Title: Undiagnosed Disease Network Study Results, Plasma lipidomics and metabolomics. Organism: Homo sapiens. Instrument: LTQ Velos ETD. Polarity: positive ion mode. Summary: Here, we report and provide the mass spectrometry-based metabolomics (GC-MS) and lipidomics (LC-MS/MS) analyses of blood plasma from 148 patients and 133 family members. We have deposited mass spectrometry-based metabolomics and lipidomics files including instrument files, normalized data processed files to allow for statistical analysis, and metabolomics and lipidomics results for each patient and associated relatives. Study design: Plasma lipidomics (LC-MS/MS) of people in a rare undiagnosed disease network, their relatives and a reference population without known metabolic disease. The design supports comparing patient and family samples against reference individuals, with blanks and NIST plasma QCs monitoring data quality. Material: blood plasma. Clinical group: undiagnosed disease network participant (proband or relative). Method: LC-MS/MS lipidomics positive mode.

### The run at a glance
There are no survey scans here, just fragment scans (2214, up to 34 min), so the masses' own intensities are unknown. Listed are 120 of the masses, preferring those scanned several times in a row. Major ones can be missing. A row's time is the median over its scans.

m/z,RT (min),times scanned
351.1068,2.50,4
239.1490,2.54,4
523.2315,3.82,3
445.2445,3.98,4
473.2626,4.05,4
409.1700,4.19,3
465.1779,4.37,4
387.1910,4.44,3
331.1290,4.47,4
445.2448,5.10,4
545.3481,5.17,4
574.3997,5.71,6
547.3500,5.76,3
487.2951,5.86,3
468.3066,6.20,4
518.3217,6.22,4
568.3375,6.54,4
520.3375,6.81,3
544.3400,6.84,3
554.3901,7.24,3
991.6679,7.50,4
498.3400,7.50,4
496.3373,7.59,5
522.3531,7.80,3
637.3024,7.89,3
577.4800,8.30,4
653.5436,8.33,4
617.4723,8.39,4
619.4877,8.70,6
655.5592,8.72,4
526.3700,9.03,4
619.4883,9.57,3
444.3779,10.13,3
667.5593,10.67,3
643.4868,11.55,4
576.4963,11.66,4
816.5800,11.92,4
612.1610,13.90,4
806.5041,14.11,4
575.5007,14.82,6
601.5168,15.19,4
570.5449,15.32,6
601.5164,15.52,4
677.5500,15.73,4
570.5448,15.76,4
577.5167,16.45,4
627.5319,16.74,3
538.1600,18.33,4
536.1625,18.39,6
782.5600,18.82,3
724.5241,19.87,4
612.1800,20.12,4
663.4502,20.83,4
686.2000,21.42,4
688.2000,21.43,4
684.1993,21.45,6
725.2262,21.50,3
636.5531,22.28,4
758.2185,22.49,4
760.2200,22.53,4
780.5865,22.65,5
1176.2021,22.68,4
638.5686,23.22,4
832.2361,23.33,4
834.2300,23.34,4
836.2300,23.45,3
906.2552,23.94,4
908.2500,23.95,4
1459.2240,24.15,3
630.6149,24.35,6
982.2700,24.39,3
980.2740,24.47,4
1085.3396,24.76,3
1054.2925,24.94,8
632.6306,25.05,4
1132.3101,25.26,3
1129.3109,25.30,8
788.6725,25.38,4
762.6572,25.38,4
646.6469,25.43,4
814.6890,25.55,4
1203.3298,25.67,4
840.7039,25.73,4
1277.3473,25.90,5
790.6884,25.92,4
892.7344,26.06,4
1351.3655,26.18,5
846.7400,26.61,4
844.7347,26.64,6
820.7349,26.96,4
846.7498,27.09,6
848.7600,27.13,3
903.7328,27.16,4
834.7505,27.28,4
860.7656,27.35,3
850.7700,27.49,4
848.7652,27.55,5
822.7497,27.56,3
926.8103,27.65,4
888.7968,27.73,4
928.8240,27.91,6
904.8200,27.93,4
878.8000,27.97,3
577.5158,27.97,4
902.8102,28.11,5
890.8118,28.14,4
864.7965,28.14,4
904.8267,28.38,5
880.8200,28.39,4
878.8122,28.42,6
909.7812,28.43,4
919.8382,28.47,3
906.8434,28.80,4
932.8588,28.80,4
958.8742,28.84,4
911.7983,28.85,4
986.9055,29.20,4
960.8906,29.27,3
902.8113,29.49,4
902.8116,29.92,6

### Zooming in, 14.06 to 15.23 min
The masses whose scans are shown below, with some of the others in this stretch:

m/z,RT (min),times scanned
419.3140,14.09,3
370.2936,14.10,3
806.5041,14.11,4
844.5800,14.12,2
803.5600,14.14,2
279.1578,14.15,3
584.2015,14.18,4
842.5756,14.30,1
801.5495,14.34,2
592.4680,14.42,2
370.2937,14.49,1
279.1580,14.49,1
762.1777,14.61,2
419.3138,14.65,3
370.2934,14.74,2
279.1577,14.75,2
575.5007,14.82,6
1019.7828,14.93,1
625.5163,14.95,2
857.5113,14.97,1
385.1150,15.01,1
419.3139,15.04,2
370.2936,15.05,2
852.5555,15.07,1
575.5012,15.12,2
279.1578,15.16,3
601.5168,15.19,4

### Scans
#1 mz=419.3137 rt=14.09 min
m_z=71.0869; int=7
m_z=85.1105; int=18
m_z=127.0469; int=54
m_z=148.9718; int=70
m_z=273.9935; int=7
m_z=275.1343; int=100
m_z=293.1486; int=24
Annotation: Best ion formula, uncertain: C26H43O4+. A better scan would help confirm this. Much of the strong signal is not assigned to this ion.

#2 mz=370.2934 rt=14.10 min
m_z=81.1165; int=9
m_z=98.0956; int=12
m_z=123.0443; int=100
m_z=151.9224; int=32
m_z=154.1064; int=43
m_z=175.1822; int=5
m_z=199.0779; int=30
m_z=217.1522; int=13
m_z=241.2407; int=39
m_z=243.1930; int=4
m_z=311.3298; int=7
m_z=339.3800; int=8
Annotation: Best ion formula, uncertain: C21H40NO4+.

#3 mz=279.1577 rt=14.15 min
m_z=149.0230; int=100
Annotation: C16H23O4+; most likely C16H22O4 as [M+H]+. No structure assigned. Estimated probability 0.95. Likely class: Benzene and substituted derivatives.
Annotated peaks: m/z 149.0230 C8H5O3+

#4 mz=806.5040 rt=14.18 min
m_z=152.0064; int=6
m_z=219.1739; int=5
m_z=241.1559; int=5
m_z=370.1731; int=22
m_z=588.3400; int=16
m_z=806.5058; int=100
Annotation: Tentatively CC(C)Cc1cc(Cn2c(=O)n(Cc3cc(CC(C)C)c(O)c(C(C)(C)C)c3)c(=O)n(Cc3cc(CC(C)C)c(O)c(C(C)(C)C)c3)c2=O)cc(C(C)(C)C)c1O or a related isomer (C48H69N3O6, [M+Na]+). Estimated probability 0.51. Likely class: Benzene and substituted derivatives.
Annotated peaks: m/z 152.0064 C3H3N3NaO3+; m/z 219.1739 C15H23O+; m/z 241.1559 C15H22NaO+; m/z 370.1731 C18H25N3NaO4+; m/z 806.5058 precursor

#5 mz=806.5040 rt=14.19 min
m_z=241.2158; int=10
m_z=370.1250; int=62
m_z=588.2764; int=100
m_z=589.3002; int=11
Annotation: Best ion formula, uncertain: C48H69N3NaO6+. A better scan would help confirm this.

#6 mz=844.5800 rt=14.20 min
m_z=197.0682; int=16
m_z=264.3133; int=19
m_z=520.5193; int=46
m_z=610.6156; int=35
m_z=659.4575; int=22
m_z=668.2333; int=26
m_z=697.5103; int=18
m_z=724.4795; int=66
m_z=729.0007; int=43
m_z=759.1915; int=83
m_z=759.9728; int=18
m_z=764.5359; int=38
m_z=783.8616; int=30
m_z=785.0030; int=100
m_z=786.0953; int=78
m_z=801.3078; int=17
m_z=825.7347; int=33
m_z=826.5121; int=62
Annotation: Best ion formula, uncertain: C49H83NO8P+. A better scan would help confirm this.

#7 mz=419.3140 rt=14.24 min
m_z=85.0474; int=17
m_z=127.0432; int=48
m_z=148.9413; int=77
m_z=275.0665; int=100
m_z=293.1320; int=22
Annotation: Best ion formula, uncertain: C26H43O4+. A better scan would help confirm this. Much of the strong signal is not assigned to this ion.

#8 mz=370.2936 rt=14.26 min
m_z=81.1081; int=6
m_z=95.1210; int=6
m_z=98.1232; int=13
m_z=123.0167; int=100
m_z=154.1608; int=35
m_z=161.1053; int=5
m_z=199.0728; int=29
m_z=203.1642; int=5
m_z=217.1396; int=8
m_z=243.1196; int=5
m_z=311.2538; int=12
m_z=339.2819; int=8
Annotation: Best ion formula, uncertain: C21H40NO4+. A better scan would help confirm this. Much of the strong signal is not assigned to this ion.

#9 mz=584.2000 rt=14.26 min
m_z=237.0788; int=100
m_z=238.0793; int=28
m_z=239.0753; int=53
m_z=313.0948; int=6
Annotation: Candidate ion formulas, none certain: C27H35N3NaO8S+, score 0.11. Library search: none.

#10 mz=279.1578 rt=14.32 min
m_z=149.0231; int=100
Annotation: C16H23O4+; most likely C16H22O4 as [M+H]+. No structure assigned. Estimated probability 0.79. Likely class: Benzene and substituted derivatives.
Ranked candidates for C16H22O4 [M+H]+: Dibutyl phthalate, CCCCOC(=O)c1ccccc1C(=O)OCCCC 29%; Diisobutyl phthalate, CC(C)COC(=O)c1ccccc1C(=O)OCC(C)C 8%; Octyl hydrogen phthalate, CCCCCCCCOC(=O)c1ccccc1C(=O)O 6%; not listed 57%
Annotated peaks: m/z 149.0231 C8H5O3+

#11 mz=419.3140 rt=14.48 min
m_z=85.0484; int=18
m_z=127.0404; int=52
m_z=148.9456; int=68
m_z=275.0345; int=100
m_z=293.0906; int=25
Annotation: Best ion formula, uncertain: C26H43O4+. A better scan would help confirm this. Much of the strong signal is not assigned to this ion.

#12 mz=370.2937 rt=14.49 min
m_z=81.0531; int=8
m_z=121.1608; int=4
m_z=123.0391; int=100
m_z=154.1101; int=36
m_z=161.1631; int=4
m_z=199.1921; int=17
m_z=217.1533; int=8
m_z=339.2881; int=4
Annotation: Best ion formula, uncertain: C21H40NO4+. A better scan would help confirm this. Much of the strong signal is not assigned to this ion.

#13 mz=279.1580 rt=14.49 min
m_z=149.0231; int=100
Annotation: C16H23O4+; most likely C16H22O4 as [M+H]+. No structure assigned. Estimated probability 0.90. Likely class: Benzene and substituted derivatives.
Annotated peaks: m/z 149.0231 C8H5O3+

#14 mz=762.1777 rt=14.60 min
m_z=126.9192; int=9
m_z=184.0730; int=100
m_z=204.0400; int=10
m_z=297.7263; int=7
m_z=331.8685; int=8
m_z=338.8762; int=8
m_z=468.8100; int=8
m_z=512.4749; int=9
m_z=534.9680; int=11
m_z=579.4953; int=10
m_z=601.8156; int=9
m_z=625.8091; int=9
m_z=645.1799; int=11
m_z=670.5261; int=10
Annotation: Likely siloxane background ion. A better scan would help confirm this. Estimated probability 0.93.

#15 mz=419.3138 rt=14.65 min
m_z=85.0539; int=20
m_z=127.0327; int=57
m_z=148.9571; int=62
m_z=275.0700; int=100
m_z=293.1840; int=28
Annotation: Ion formula C26H43O4+; adduct and structure open. A better scan would help confirm this. Much of the strong signal is not assigned to this ion.

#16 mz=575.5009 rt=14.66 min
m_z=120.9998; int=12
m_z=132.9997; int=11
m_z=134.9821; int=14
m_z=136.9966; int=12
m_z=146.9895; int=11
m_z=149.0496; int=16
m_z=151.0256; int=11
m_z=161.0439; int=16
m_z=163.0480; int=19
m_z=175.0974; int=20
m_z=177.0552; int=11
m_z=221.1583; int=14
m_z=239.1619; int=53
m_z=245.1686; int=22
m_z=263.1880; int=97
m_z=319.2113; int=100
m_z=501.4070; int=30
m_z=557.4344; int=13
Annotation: Ion formula C37H67O4+; adduct and structure open. A better scan would help confirm this.

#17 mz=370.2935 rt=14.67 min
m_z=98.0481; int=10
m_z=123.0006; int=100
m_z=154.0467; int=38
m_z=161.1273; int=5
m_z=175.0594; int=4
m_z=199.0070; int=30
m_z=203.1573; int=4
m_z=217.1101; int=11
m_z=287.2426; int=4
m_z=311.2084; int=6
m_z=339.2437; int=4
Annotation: Best ion formula, uncertain: C21H40NO4+. Much of the strong signal is not assigned to this ion.

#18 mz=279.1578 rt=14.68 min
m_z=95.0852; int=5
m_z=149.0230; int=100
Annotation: Tentatively Dibutyl phthalate, CCCCOC(=O)c1ccccc1C(=O)OCCCC or a related isomer (C16H22O4, [M+H]+). Estimated probability 0.52. Likely class: Benzene and substituted derivatives.
Annotated peaks: m/z 95.0852 C7H11+; m/z 149.0230 C8H5O3+

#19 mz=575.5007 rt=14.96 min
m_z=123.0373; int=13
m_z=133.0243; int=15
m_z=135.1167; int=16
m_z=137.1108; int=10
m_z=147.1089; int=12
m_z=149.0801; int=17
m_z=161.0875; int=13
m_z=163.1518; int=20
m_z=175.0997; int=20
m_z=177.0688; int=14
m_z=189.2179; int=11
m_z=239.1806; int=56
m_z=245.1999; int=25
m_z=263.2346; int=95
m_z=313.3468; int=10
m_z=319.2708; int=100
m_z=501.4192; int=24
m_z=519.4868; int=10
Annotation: Best ion formula, uncertain: C37H67O4+.

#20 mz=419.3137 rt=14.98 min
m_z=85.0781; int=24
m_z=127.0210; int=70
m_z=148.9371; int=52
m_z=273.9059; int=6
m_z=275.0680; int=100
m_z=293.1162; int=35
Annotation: Ion formula C26H43O4+; adduct and structure open. A better scan would help confirm this. Much of the strong signal is not assigned to this ion.

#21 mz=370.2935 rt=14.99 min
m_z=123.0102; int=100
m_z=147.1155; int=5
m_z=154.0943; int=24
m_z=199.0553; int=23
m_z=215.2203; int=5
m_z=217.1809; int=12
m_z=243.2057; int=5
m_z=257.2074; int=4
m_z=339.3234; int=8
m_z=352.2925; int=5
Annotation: Best ion formula, uncertain: C21H40NO4+. A better scan would help confirm this.

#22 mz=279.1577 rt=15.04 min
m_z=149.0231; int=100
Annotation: C16H23O4+; most likely C16H22O4 as [M+H]+. No structure assigned. Estimated probability 0.75. Likely class: Benzene and substituted derivatives.
Ranked candidates for C16H22O4 [M+H]+: Diisobutyl phthalate, CC(C)COC(=O)c1ccccc1C(=O)OCC(C)C 29%; Dibutyl phthalate, CCCCOC(=O)c1ccccc1C(=O)OCCCC 8%; Octyl hydrogen phthalate, CCCCCCCCOC(=O)c1ccccc1C(=O)O 6%; not listed 57%
Annotated peaks: m/z 149.0231 C8H5O3+

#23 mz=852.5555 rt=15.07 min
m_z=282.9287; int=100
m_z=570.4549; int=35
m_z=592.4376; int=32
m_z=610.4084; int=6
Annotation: Best ion formula, uncertain: C43H83NO13P+. This ion alone may not settle the call. Much of the strong signal is not assigned to this ion.

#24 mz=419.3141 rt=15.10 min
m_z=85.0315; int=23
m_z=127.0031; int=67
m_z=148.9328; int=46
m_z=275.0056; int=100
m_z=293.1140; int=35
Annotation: Best ion formula, uncertain: C26H43O4+. A better scan would help confirm this. Much of the strong signal is not assigned to this ion.

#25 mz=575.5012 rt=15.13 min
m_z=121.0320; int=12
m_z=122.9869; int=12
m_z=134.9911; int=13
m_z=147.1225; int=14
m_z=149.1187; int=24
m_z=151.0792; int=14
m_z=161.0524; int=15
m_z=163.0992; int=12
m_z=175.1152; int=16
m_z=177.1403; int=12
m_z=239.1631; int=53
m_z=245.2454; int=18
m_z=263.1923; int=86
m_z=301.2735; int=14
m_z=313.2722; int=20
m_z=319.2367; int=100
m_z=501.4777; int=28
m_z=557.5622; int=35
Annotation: Ion formula C37H67O4+; adduct and structure open. A better scan would help confirm this.

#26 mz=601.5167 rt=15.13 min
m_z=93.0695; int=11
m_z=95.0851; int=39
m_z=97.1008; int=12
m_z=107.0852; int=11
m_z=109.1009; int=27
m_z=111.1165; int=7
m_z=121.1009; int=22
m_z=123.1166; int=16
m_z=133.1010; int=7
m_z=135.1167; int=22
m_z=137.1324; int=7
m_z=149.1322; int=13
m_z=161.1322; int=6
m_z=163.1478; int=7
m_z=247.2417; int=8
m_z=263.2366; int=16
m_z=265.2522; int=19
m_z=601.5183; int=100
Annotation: C39H69O4+; most likely C39H70O5 as [M+H-H2O]+. No structure assigned. Estimated probability 0.84.
Annotated peaks: m/z 93.0695 C7H9+; m/z 95.0851 C7H11+; m/z 97.1008 C7H13+; m/z 107.0852 C8H11+; m/z 109.1009 C8H13+; m/z 111.1165 C8H15+; m/z 121.1009 C9H13+; m/z 123.1166 C9H15+; m/z 133.1010 C10H13+; m/z 135.1167 C10H15+; m/z 137.1324 C10H17+; m/z 149.1322 C11H17+; m/z 161.1322 C12H17+; m/z 163.1478 C12H19+; m/z 247.2417 C18H31+; m/z 263.2366 C18H31O+; m/z 265.2522 C18H33O+; m/z 601.5183 precursor

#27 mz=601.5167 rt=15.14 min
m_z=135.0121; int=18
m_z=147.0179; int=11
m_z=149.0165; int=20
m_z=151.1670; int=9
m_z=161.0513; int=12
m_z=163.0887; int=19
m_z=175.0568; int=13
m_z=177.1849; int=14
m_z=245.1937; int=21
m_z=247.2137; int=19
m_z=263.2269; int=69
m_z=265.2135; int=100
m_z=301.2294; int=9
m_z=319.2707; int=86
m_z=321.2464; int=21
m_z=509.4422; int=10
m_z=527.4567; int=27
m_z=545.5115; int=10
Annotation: Best ion formula, uncertain: C39H69O4+. A better scan would help confirm this. Much of the strong signal is not assigned to this ion.

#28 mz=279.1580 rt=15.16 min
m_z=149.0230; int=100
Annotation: C16H23O4+; most likely C16H22O4 as [M+H]+. No structure assigned. Estimated probability 0.86. Likely class: Benzene and substituted derivatives.
Annotated peaks: m/z 149.0230 C8H5O3+

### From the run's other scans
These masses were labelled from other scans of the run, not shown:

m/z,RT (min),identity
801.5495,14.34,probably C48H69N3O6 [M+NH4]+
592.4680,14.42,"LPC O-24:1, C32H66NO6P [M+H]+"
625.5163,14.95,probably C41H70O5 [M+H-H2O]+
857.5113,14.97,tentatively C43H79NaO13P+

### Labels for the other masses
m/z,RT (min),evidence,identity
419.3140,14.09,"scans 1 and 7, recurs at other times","tentatively C26H43O4+ (the spectrum may be mixed) (perhaps background, or a peak's tail)"
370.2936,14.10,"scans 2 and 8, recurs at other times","tentatively C21H40NO4+ (perhaps background, or a peak's tail)"
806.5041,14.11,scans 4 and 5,"tentatively CC(C)Cc1cc(Cn2c(=O)n(Cc3cc(CC(C)C)c(O)c(C(C)(C)C)c3)c(=O)n(Cc3cc(CC(C)C)c(O)c(C(C)(C)C)c3)c2=O)cc(C(C)(C)C)c1O or an isomer, C48H69N3O6 [M+Na]+, usually a lab contaminant"
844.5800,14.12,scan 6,tentatively C49H83NO8P+
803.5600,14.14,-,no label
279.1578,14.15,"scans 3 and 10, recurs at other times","probably C16H22O4 [M+H]+ (perhaps background, or a peak's tail)"
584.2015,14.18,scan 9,no label
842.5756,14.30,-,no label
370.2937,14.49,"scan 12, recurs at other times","tentatively C21H40NO4+ (the spectrum may be mixed) (perhaps background, or a peak's tail)"
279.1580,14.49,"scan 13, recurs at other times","probably C16H22O4 [M+H]+ (perhaps background, or a peak's tail)"
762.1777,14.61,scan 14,probably a siloxane background ion
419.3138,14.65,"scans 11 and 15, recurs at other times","tentatively C26H43O4+ (the spectrum may be mixed) (perhaps background, or a peak's tail)"
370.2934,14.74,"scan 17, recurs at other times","tentatively C21H40NO4+ (the spectrum may be mixed) (perhaps background, or a peak's tail)"
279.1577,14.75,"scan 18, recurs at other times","tentatively Dibutyl phthalate or an isomer, C16H22O4 [M+H]+, usually a lab contaminant (perhaps background, or a peak's tail)"
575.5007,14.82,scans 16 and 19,probably C37H67O4+
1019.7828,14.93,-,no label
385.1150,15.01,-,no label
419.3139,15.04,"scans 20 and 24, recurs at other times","probably C26H43O4+ (the spectrum may be mixed) (perhaps background, or a peak's tail)"
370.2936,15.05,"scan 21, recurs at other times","tentatively C21H40NO4+ (perhaps background, or a peak's tail)"
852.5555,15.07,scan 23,tentatively C43H83NO13P+ (the spectrum may be mixed)
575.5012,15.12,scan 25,probably C37H67O4+
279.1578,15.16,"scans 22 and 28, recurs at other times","probably C16H22O4 [M+H]+ (perhaps background, or a peak's tail)"
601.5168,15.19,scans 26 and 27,probably C39H70O5 [M+H-H2O]+